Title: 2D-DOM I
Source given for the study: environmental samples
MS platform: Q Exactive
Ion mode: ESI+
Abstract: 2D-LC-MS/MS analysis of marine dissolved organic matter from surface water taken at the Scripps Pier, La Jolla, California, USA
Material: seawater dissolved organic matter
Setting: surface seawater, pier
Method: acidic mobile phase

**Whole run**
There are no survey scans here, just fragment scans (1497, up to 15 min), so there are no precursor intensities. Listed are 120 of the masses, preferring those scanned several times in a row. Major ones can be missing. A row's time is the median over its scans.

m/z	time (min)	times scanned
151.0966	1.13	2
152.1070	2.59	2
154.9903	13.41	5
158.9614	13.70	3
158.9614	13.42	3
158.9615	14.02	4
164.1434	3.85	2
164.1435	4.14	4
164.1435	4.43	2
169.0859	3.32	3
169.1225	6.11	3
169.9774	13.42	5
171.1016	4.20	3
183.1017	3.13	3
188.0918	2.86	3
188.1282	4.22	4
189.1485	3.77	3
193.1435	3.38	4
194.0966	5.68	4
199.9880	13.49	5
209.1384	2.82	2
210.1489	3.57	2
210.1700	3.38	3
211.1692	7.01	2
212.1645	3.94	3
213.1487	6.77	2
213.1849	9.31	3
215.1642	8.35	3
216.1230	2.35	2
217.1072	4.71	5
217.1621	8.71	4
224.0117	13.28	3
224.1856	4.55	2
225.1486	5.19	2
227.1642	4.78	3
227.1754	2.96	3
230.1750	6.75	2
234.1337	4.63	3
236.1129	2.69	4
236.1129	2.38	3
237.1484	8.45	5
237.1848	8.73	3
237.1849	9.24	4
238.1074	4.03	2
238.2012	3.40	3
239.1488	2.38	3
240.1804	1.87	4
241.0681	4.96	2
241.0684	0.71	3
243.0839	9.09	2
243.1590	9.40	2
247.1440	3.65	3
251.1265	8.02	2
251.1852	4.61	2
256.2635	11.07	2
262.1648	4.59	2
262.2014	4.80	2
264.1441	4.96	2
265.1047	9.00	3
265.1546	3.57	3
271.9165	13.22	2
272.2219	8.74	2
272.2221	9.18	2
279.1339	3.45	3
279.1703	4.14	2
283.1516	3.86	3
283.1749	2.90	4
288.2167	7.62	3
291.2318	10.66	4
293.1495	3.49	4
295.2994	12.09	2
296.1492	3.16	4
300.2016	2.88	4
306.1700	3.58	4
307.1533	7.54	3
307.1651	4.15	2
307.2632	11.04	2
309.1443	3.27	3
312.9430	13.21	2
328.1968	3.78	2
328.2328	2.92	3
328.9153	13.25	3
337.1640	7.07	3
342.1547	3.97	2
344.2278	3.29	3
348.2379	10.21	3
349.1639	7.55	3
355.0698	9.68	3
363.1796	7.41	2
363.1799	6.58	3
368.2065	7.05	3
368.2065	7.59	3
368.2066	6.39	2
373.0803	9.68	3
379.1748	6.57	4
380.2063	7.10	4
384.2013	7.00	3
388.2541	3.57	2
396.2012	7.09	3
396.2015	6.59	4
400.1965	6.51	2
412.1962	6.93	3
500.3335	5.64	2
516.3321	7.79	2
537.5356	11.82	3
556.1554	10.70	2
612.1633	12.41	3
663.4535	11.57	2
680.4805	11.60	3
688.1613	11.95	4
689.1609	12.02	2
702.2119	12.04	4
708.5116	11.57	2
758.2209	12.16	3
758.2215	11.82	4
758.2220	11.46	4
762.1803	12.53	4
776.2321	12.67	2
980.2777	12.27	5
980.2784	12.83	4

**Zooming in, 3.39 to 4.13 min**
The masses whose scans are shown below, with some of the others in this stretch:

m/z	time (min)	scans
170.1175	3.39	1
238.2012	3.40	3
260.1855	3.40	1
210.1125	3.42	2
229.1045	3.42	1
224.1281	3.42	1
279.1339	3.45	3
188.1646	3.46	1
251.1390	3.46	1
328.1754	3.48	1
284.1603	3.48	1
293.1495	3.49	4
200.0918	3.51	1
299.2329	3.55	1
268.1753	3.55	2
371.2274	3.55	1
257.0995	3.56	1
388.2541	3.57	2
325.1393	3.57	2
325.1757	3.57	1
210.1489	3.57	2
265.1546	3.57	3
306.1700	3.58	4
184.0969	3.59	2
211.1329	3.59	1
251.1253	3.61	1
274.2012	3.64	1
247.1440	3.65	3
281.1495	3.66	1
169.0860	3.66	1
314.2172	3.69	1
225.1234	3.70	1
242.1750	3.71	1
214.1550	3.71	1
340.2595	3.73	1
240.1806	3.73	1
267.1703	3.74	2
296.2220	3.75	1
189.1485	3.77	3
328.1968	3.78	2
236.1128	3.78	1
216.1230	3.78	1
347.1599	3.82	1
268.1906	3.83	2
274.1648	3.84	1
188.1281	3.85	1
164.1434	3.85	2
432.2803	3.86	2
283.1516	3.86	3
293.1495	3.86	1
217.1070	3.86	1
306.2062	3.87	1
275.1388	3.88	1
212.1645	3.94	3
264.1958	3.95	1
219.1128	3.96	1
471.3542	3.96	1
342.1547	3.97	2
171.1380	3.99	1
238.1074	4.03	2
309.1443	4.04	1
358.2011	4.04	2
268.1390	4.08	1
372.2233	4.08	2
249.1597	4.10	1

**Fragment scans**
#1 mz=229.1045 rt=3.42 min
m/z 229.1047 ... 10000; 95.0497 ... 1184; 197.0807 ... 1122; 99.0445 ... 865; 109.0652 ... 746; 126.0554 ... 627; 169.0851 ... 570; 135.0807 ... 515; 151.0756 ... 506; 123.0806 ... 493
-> Tentative composition C9H18NaO5+. This ion alone may not settle the call. Confidence 0.75.
Peak assignments:
  229.1047: C9H18NaO5+ precursor
  151.0756: C9H11O2+
  135.0807: C9H11O+
  123.0806: C8H11O+
  109.0652: C7H9O+
  99.0445: C5H7O2+
  95.0497: C6H7O+

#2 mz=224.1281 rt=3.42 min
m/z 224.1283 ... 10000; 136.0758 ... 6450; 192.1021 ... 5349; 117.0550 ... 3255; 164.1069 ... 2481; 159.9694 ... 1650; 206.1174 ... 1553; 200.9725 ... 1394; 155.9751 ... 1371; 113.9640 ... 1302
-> The ion is C12H18NO3+. Confidence 0.98.
Peak assignments:
  224.1283: C12H18NO3+ precursor
  206.1174: C12H16NO2+ (loss of H2O)
  192.1021: C11H14NO2+ (loss of CH4O)
  164.1069: C10H14NO+ (loss of C2H4O2)
  136.0758: C8H10NO+ (loss of C4H8O2)
  117.0550: C5H9O3+

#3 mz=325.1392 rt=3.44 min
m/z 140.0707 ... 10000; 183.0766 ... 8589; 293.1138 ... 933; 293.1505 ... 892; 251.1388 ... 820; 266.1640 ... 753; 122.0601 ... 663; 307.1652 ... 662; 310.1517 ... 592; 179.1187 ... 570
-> The ion is C15H21N2O6+. This scan alone may not settle the call. Confidence 0.94.
Peak assignments:
  293.1138: C14H17N2O5+ (loss of CH4O)
  251.1388: C13H19N2O3+ (loss of C2H2O3)
  183.0766: C8H11N2O3+
  179.1187: C10H15N2O+
  140.0707: C7H10NO2+
  122.0601: C7H8NO+

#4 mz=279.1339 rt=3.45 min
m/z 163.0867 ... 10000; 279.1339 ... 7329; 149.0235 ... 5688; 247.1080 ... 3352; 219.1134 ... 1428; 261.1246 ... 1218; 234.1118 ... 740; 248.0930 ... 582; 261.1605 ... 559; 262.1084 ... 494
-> The ion is C14H19N2O4+. Confidence 0.91.
Peak assignments:
  279.1339: C14H19N2O4+ precursor
  262.1084: C14H16NO4+ (loss of NH3)
  261.1246: C14H17N2O3+ (loss of H2O)
  248.0930: C13H14NO4+ (loss of CH5N)
  247.1080: C13H15N2O3+ (loss of CH4O)
  219.1134: C12H15N2O2+ (loss of C2H4O2)
  163.0867: C9H11N2O+
  149.0235: C8H5O3+

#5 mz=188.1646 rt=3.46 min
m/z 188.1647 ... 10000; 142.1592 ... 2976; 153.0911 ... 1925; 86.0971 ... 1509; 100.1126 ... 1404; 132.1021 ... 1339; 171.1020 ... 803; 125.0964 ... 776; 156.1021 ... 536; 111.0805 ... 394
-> Ion C10H22NO2+, likely [M+H]+ of C10H21NO2; structure open. Confidence 0.94. Class: Carboxylic acids and derivatives.
Peak assignments:
  188.1647: C10H22NO2+ precursor
  142.1592: C9H20N+ (loss of CH2O2)
  132.1021: C6H14NO2+ (loss of C4H8)
  125.0964: C8H13O+
  111.0805: C7H11O+
  100.1126: C6H14N+ (loss of C4H8O2)
  86.0971: C5H12N+
Chance of each structure for C10H21NO2 [M+H]+:
  2-(dibutylamino)acetic acid, CCCCN(CCCC)CC(=O)O: 36%
  something else: 64%

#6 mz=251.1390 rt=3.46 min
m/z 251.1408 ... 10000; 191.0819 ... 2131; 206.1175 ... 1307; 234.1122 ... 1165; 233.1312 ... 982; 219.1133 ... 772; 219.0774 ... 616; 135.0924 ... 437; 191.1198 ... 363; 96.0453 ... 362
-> The ion is C13H19N2O3+. Confidence 0.99.
Peak assignments:
  251.1408: C13H19N2O3+ precursor
  234.1122: C13H16NO3+ (loss of NH3)
  219.1133: C12H15N2O2+ (loss of CH4O)
  206.1175: C12H16NO2+ (loss of CH3NO)
  191.0819: C10H11N2O2+ (loss of C3H8O)
  135.0924: C8H11N2+
  96.0453: C5H6NO+

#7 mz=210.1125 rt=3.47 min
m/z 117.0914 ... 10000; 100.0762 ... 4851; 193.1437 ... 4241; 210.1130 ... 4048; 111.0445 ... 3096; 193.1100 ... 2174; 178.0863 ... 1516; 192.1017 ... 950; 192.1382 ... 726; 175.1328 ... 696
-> The ion is C11H16NO3+. Confidence 0.99.
Peak assignments:
  210.1130: C11H16NO3+ precursor
  193.1100: C11H15NO2+•
  192.1017: C11H14NO2+ (loss of H2O)
  178.0863: C10H12NO2+ (loss of CH4O)
  117.0914: C6H13O2+ (loss of C5H3NO)
  111.0445: C6H7O2+ (loss of C5H9NO)
  100.0762: C5H10NO+

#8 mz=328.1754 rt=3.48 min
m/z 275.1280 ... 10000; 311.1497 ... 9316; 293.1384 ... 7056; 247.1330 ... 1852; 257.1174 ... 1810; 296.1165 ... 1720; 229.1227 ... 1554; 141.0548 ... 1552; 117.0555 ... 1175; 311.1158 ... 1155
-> Ion C16H26NO6+, likely [M+NH4]+ of C16H22O6; structure open. Confidence 0.96.
Peak assignments:
  311.1497: C16H23O6+ (loss of NH3)
  293.1384: C16H21O5+ (loss of H2O + NH3)
  275.1280: C16H19O4+ (loss of 2 H2O + NH3)
  257.1174: C16H17O3+
  247.1330: C15H19O3+
  229.1227: C15H17O2+
  141.0548: C7H9O3+
  117.0555: C5H9O3+

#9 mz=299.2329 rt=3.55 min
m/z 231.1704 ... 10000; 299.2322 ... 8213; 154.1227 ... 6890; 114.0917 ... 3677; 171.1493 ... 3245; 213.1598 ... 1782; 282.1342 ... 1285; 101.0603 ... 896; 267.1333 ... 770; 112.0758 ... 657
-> Ion C16H31N2O3+, likely [M+H]+ of C16H30N2O3; structure open. Confidence 0.71.
Peak assignments:
  299.2322: C16H31N2O3+ precursor
  231.1704: C11H23N2O3+ (loss of C5H8)
  213.1598: C11H21N2O2+ (loss of C5H10O)
  171.1493: C9H19N2O+
  154.1227: C9H16NO+
  114.0917: C6H12NO+
  112.0758: C6H10NO+
  101.0603: C5H9O2+

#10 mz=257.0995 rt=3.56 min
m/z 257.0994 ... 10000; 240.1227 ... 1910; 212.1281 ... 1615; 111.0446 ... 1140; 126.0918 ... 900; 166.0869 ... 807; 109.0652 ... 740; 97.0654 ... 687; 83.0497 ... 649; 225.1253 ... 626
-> Fragments with one fitting formula: 166.0869 C9H12NO2+, 126.0918 C7H12NO+, 97.0654 C6H9O+, 83.0497 C5H7O+.

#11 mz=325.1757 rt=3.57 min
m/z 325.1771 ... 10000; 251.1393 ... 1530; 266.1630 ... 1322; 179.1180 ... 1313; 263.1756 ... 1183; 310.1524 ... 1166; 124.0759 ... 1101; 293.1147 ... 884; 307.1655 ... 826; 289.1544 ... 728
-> Tentative composition C16H25N2O5+. This scan alone may not settle the call. Confidence 0.89.
Peak assignments:
  325.1771: C16H25N2O5+ precursor
  310.1524: C15H22N2O5+•
  307.1655: C16H23N2O4+ (loss of H2O)
  289.1544: C16H21N2O3+ (loss of 2 H2O)
  266.1630: C14H22N2O3+•
  263.1756: C15H23N2O2+ (loss of CH2O3)
  251.1393: C13H19N2O3+ (loss of C3H6O2)
  179.1180: C10H15N2O+
  124.0759: C7H10NO+

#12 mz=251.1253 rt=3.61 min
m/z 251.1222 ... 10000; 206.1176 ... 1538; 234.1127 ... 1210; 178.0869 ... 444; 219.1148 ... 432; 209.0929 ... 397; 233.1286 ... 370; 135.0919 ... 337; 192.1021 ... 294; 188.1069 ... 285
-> Fragments with one fitting formula: 135.0919 C8H11N2+.

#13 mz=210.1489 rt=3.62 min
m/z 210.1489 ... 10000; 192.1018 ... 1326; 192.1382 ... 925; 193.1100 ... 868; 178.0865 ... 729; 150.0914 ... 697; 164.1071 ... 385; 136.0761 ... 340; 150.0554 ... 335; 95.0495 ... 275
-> The ion is C12H20NO2+. Confidence 1.00.
Peak assignments:
  210.1489: C12H20NO2+ precursor
  192.1382: C12H18NO+ (loss of H2O)
  164.1071: C10H14NO+ (loss of C2H6O)
  150.0914: C9H12NO+ (loss of C3H8O)
  136.0761: C8H10NO+ (loss of C4H10O)
  95.0495: C6H7O+

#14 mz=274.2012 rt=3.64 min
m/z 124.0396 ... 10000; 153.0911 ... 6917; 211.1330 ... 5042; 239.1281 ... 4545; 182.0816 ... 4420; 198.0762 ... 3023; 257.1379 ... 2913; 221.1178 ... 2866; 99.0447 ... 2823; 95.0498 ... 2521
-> Tentative composition C14H28NO4+.

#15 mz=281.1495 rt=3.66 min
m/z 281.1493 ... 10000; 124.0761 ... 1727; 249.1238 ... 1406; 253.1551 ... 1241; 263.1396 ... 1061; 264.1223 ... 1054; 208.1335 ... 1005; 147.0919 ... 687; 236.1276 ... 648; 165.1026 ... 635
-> The ion is C14H21N2O4+. Confidence 0.91.
Peak assignments:
  281.1493: C14H21N2O4+ precursor
  263.1396: C14H19N2O3+ (loss of H2O)
  253.1551: C13H21N2O3+ (loss of CO)
  249.1238: C13H17N2O3+ (loss of CH4O)
  208.1335: C12H18NO2+ (loss of C2H3NO2)
  165.1026: C9H13N2O+
  147.0919: C9H11N2+
  124.0761: C7H10NO+

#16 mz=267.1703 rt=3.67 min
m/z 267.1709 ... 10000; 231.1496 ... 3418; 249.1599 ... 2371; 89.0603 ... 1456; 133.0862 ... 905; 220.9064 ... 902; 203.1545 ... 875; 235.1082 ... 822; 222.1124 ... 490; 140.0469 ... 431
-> Ion C14H23N2O3+, likely [M+H]+ of C14H22N2O3; structure open. Confidence 0.82.
Peak assignments:
  267.1709: C14H23N2O3+ precursor
  249.1599: C14H21N2O2+ (loss of H2O)
  231.1496: C14H19N2O+ (loss of 2 H2O)
  222.1124: C12H16NO3+ (loss of C2H7N)
  203.1545: C13H19N2+ (loss of CH2O2 + H2O)
  140.0469: C7H8O3+•

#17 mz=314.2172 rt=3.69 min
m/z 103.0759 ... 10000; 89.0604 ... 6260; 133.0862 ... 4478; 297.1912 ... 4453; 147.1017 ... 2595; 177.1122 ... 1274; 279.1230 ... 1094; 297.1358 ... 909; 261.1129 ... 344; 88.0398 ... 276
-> Ion C13H32NO7+, likely [M+NH4]+ of C13H28O7; structure open. Confidence 0.98.
Peak assignments:
  297.1912: C13H29O7+ (loss of NH3)
  147.1017: C7H15O3+
  133.0862: C6H13O3+
  103.0759: C5H11O2+
  89.0604: C4H9O2+
Chance of each structure for C13H28O7 [M+NH4]+:
  hexaethylene glycol monomethyl ether, COCCOCCOCCOCCOCCOCCO: 46%
  something else: 54%

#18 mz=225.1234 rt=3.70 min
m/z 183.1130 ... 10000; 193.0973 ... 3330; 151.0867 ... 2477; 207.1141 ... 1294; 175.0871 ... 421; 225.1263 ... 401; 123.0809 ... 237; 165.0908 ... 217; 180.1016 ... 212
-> Ion C11H17N2O3+, likely [M+H]+ of C11H16N2O3; structure open. Confidence 0.87.
Peak assignments:
  225.1263: C11H17N2O3+ precursor
  207.1141: C11H15N2O2+ (loss of H2O)
  193.0973: C10H13N2O2+ (loss of CH4O)
  183.1130: C9H15N2O2+ (loss of C2H2O)
  175.0871: C10H11N2O+
  151.0867: C8H11N2O+ (loss of C3H6O2)

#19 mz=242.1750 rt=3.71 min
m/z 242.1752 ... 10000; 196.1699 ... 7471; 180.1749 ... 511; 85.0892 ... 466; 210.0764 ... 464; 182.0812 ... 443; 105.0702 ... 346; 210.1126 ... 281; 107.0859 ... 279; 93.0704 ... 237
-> Ion C13H24NO3+, likely [M+H]+ of C13H23NO3; structure open. Confidence 0.83.
Peak assignments:
  242.1752: C13H24NO3+ precursor
  196.1699: C12H22NO+ (loss of CH2O2)
  180.1749: C12H22N+ (loss of CH2O3)
  105.0702: C8H9+

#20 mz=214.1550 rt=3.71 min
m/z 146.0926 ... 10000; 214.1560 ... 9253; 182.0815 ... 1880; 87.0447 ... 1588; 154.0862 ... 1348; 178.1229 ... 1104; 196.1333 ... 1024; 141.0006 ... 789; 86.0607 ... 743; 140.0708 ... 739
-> Tentative composition C10H20N3O2+. This spectrum alone may not be enough to confirm it. Confidence 0.84.
Peak assignments:
  214.1560: C10H20N3O2+ precursor
  154.0862: C8H12NO2+ (loss of C2H8N2)
  146.0926: C5H12N3O2+ (loss of C5H8)
  140.0708: C7H10NO2+ (loss of C3H10N2)
  87.0447: C4H7O2+
  86.0607: C4H8NO+
Chance of each structure for C10H19N3O2 [M+H]+:
  CC(C)=CCNC(N)=NCCCC(=O)O: 15%
  N-(3-carboxypropyl)-N-(3-methyl-2-butenyl) guanidine, CC(C)=CCN(CCCC(=O)O)C(=N)N: 7%
  CC(C)=CCOC(=O)CCCN=C(N)N (in silico): 4%
  something else: 74%

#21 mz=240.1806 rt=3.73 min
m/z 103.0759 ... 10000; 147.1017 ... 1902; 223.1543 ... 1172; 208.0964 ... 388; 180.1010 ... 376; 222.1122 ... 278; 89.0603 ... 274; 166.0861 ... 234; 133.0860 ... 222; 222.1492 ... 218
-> Best structure, with high confidence: Tetraglyme, COCCOCCOCCOCCOC (C10H22O5, [M+NH4]+). Confidence 0.97. Class: Organooxygen compounds.
Peak assignments:
  223.1543: C10H23O5+ (loss of NH3)
  147.1017: C7H15O3+
  103.0759: C5H11O2+
Chance of each structure for C10H22O5 [M+NH4]+:
  Tetraglyme, COCCOCCOCCOCCOC: 97%
  something else: 3%

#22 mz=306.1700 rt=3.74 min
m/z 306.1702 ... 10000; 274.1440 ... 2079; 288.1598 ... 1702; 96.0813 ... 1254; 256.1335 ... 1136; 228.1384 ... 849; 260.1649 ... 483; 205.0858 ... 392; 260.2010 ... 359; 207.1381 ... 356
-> Ion C17H24NO4+, likely [M+H]+ of C17H23NO4; structure open. Confidence 0.87.
Peak assignments:
  306.1702: C17H24NO4+ precursor
  288.1598: C17H22NO3+ (loss of H2O)
  274.1440: C16H20NO3+ (loss of CH4O)
  260.1649: C16H22NO2+ (loss of CH2O2)
  256.1335: C16H18NO2+
  228.1384: C15H18NO+ (loss of C2H6O3)
  207.1381: C13H19O2+ (loss of C4H5NO2)
  205.0858: C12H13O3+
  96.0813: C6H10N+

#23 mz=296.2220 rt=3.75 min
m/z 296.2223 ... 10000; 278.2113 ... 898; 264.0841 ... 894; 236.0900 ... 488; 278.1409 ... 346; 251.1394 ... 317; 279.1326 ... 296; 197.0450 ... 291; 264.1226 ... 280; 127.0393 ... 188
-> The ion is C17H30NO3+.

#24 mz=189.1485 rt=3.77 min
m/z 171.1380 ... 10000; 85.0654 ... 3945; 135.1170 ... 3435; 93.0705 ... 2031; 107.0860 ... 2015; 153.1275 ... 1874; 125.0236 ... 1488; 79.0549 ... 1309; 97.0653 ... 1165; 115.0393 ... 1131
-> The ion is C10H21O3+. Confidence 1.00.
Peak assignments:
  171.1380: C10H19O2+ (loss of H2O)
  153.1275: C10H17O+ (loss of 2 H2O)
  135.1170: C10H15+ (loss of 3 H2O)
  107.0860: C8H11+
  97.0653: C6H9O+
  93.0705: C7H9+
  85.0654: C5H9O+
  79.0549: C6H7+

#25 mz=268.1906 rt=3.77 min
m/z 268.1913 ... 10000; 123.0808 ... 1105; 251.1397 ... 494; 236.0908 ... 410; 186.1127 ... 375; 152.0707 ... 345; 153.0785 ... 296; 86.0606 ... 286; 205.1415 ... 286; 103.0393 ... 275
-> The ion is C15H26NO3+. Confidence 0.92.
Peak assignments:
  268.1913: C15H26NO3+ precursor
  186.1127: C9H16NO3+ (loss of C6H10)
  153.0785: C8H11NO2+•
  152.0707: C8H10NO2+
  123.0808: C8H11O+
  103.0393: C4H7O3+
  86.0606: C4H8NO+

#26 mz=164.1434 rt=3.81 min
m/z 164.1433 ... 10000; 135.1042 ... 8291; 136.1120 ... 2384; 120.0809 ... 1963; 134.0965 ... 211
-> Ion C11H18N+, likely [M+H]+ of C11H17N; structure open. Confidence 0.97. Class: Benzene and substituted derivatives.
Peak assignments:
  164.1433: C11H18N+ precursor
  136.1120: C9H14N+ (loss of C2H4)
  135.1042: C9H13N+•
  120.0809: C8H10N+ (loss of C3H8)
Chance of each structure for C11H17N [M+H]+:
  N,N-diethyl-3-methylaniline, CCN(CC)c1cccc(C)c1: 48%
  N,N-diethyl-4-methylaniline, CCN(CC)c1ccc(C)cc1: 4%
  something else: 48%

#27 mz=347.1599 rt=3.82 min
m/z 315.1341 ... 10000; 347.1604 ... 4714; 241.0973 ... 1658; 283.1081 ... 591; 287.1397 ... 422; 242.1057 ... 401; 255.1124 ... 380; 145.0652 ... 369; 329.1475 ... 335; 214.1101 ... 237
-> Tentatively COc1cc(-c2nc3c(n2O)C(=O)CC(C)(C)C3)cc(OC)c1OC or a related isomer (C18H22N2O5, [M+H]+). Confidence 0.52.
Peak assignments:
  347.1604: C18H23N2O5+ precursor
  315.1341: C17H19N2O4+ (loss of CH4O)
  287.1397: C16H19N2O3+ (loss of C2H4O2)
  283.1081: C16H15N2O3+
  241.0973: C14H13N2O2+

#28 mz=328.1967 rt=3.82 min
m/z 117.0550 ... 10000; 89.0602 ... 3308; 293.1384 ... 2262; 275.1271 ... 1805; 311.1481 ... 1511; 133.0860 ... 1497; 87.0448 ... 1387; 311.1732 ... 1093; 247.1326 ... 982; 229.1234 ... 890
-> Tentatively COC(=O)COCCOCCOCCOCCOCCO or a related isomer (C13H26O8, [M+NH4]+). Confidence 0.51.
Peak assignments:
  133.0860: C6H13O3+
  117.0550: C5H9O3+
  89.0602: C4H9O2+
  87.0448: C4H7O2+
Chance of each structure for C13H26O8 [M+NH4]+:
  COC(=O)COCCOCCOCCOCCOCCO: 23%
  something else: 77%

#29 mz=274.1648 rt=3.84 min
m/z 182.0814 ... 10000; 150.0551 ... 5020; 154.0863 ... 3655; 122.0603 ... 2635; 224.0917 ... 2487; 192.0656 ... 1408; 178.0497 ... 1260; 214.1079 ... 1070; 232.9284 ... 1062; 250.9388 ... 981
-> Fragments with one fitting formula: 154.0863 C8H12NO2+.

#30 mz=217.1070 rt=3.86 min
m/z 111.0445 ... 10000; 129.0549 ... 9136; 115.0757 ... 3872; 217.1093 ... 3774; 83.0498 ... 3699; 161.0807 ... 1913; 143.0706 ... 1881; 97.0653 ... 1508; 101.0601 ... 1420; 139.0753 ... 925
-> The ion is C10H17O5+. Confidence 0.94.
Peak assignments:
  217.1093: C10H17O5+ precursor
  161.0807: C7H13O4+ (loss of C3H4O)
  143.0706: C7H11O3+ (loss of C3H6O2)
  139.0753: C8H11O2+ (loss of C2H6O3)
  129.0549: C6H9O3+ (loss of C4H8O2)
  115.0757: C6H11O2+
  111.0445: C6H7O2+
  101.0601: C5H9O2+
  97.0653: C6H9O+
  83.0498: C5H7O+

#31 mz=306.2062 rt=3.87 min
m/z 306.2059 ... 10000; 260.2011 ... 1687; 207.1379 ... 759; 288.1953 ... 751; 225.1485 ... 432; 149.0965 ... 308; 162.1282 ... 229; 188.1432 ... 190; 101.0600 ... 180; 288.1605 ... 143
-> The ion is C18H28NO3+. Confidence 0.99.
Peak assignments:
  306.2059: C18H28NO3+ precursor
  260.2011: C17H26NO+ (loss of CH2O2)
  225.1485: C13H21O3+ (loss of C5H7N)
  207.1379: C13H19O2+ (loss of C5H9NO)
  188.1432: C13H18N+
  162.1282: C11H16N+
  149.0965: C10H13O+
  101.0600: C5H9O2+

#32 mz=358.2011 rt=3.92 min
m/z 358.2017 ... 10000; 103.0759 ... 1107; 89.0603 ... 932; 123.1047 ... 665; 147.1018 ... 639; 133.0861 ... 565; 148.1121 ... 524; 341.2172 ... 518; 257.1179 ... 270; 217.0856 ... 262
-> Tentative composition C21H28NO4+. Confidence 0.85.
Peak assignments:
  358.2017: C21H28NO4+ precursor
  257.1179: C16H17O3+
  217.0856: C13H13O3+
  148.1121: C10H14N+
  147.1018: C7H15O3+
  103.0759: C5H11O2+

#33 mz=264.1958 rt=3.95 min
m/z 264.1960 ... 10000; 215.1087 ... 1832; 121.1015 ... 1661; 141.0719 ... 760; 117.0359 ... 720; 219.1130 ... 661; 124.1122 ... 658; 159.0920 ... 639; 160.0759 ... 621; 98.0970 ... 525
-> Ion C16H26NO2+, likely [M+H]+ of C16H25NO2; structure open.

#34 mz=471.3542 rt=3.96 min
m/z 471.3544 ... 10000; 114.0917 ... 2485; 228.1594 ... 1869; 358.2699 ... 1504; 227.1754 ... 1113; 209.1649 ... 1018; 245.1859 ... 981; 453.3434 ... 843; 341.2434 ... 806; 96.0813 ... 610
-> [M+H]+ of C24H46N4O5, probably NCCCCCC(=O)NCCCCCC(=O)NCCCCCC(=O)NCCCCCC(=O)O. Confidence 0.77. Class: Fatty Acyls.
Peak assignments:
  471.3544: C24H47N4O5+ precursor
  453.3434: C24H45N4O4+ (loss of H2O)
  358.2699: C18H36N3O4+
  341.2434: C18H33N2O4+
  245.1859: C12H25N2O3+
  228.1594: C12H22NO3+
  227.1754: C12H23N2O2+
  209.1649: C12H21N2O+
  114.0917: C6H12NO+
  96.0813: C6H10N+
Chance of each structure for C24H46N4O5 [M+H]+:
  NCCCCCC(=O)NCCCCCC(=O)NCCCCCC(=O)NCCCCCC(=O)O: 77%
  something else: 23%

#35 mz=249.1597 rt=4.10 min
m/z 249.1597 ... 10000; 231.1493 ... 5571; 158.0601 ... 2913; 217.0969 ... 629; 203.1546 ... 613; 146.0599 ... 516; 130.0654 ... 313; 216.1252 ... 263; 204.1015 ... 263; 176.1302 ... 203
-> Tentative composition C14H21N2O2+. Confidence 0.88.
Peak assignments:
  249.1597: C14H21N2O2+ precursor
  231.1493: C14H19N2O+ (loss of H2O)
  204.1015: C12H14NO2+ (loss of C2H7N)
  203.1546: C13H19N2+ (loss of CH2O2)
  146.0599: C9H8NO+
  130.0654: C9H8N+

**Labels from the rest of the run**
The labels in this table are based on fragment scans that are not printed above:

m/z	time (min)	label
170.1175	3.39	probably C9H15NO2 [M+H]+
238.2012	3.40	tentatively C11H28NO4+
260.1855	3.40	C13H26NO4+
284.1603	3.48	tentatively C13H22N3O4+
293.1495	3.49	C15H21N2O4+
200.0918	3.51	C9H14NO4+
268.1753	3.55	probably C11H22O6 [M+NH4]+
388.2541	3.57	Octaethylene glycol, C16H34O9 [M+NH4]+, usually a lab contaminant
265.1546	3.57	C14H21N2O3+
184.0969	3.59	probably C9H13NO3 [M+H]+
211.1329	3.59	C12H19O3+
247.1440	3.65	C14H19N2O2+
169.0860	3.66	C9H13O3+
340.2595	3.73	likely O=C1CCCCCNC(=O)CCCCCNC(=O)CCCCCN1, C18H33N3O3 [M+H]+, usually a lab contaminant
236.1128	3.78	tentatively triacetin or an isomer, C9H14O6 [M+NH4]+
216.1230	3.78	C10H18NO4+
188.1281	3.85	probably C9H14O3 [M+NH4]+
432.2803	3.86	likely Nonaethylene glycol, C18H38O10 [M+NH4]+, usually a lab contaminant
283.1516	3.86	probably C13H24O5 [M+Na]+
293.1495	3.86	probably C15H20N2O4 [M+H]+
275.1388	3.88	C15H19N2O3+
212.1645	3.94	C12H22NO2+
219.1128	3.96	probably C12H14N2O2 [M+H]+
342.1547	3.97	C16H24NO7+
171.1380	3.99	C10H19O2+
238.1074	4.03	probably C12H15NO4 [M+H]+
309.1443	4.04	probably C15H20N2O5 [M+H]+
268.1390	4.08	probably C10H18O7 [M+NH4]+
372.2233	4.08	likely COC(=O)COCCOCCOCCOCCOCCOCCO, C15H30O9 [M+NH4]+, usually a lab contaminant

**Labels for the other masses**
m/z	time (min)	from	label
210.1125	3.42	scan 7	C11H16NO3+
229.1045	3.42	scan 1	tentatively C9H18NaO5+
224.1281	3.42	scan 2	C12H18NO3+
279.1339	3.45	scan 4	C14H19N2O4+
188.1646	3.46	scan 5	probably C10H21NO2 [M+H]+
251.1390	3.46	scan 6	C13H19N2O3+
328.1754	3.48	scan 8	probably C16H22O6 [M+NH4]+
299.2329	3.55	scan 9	probably C16H30N2O3 [M+H]+
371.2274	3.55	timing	probably [M+H]+ of the molecule that gives 388.2541 (Octaethylene glycol), usually a lab contaminant
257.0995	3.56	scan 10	unknown
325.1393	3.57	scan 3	probably C15H21N2O6+
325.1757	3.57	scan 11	tentatively C16H25N2O5+
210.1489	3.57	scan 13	C12H20NO2+
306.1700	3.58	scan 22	probably C17H23NO4 [M+H]+
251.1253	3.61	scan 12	unknown
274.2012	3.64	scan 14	tentatively C14H28NO4+
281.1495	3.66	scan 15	C14H21N2O4+
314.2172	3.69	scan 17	probably C13H28O7 [M+NH4]+
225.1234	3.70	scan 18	probably C11H16N2O3 [M+H]+
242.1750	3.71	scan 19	probably C13H23NO3 [M+H]+
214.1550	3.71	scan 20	tentatively C10H20N3O2+
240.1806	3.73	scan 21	Tetraglyme, C10H22O5 [M+NH4]+, usually a lab contaminant
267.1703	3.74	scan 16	probably C14H22N2O3 [M+H]+
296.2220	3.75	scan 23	probably C17H30NO3+
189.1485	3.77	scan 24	C10H21O3+
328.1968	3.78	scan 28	tentatively COC(=O)COCCOCCOCCOCCOCCO or an isomer, C13H26O8 [M+NH4]+, usually a lab contaminant
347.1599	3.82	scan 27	tentatively COc1cc(-c2nc3c(n2O)C(=O)CC(C)(C)C3)cc(OC)c1OC or an isomer, C18H22N2O5 [M+H]+
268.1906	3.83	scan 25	C15H26NO3+
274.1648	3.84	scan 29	unknown
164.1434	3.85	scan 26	probably C11H17N [M+H]+
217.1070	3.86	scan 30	C10H17O5+
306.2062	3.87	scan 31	C18H28NO3+
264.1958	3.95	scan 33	probably C16H25NO2 [M+H]+
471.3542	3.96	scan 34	likely NCCCCCC(=O)NCCCCCC(=O)NCCCCCC(=O)NCCCCCC(=O)O, C24H46N4O5 [M+H]+, usually a lab contaminant
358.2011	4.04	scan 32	tentatively C21H28NO4+
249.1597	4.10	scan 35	tentatively C14H21N2O2+

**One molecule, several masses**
- At 3.57 min, 2 masses probably come from one molecule, Octaethylene glycol (C16H34O9), usually a lab contaminant: 388.2541 [M+NH4]+ and 371.2274 [M+H]+.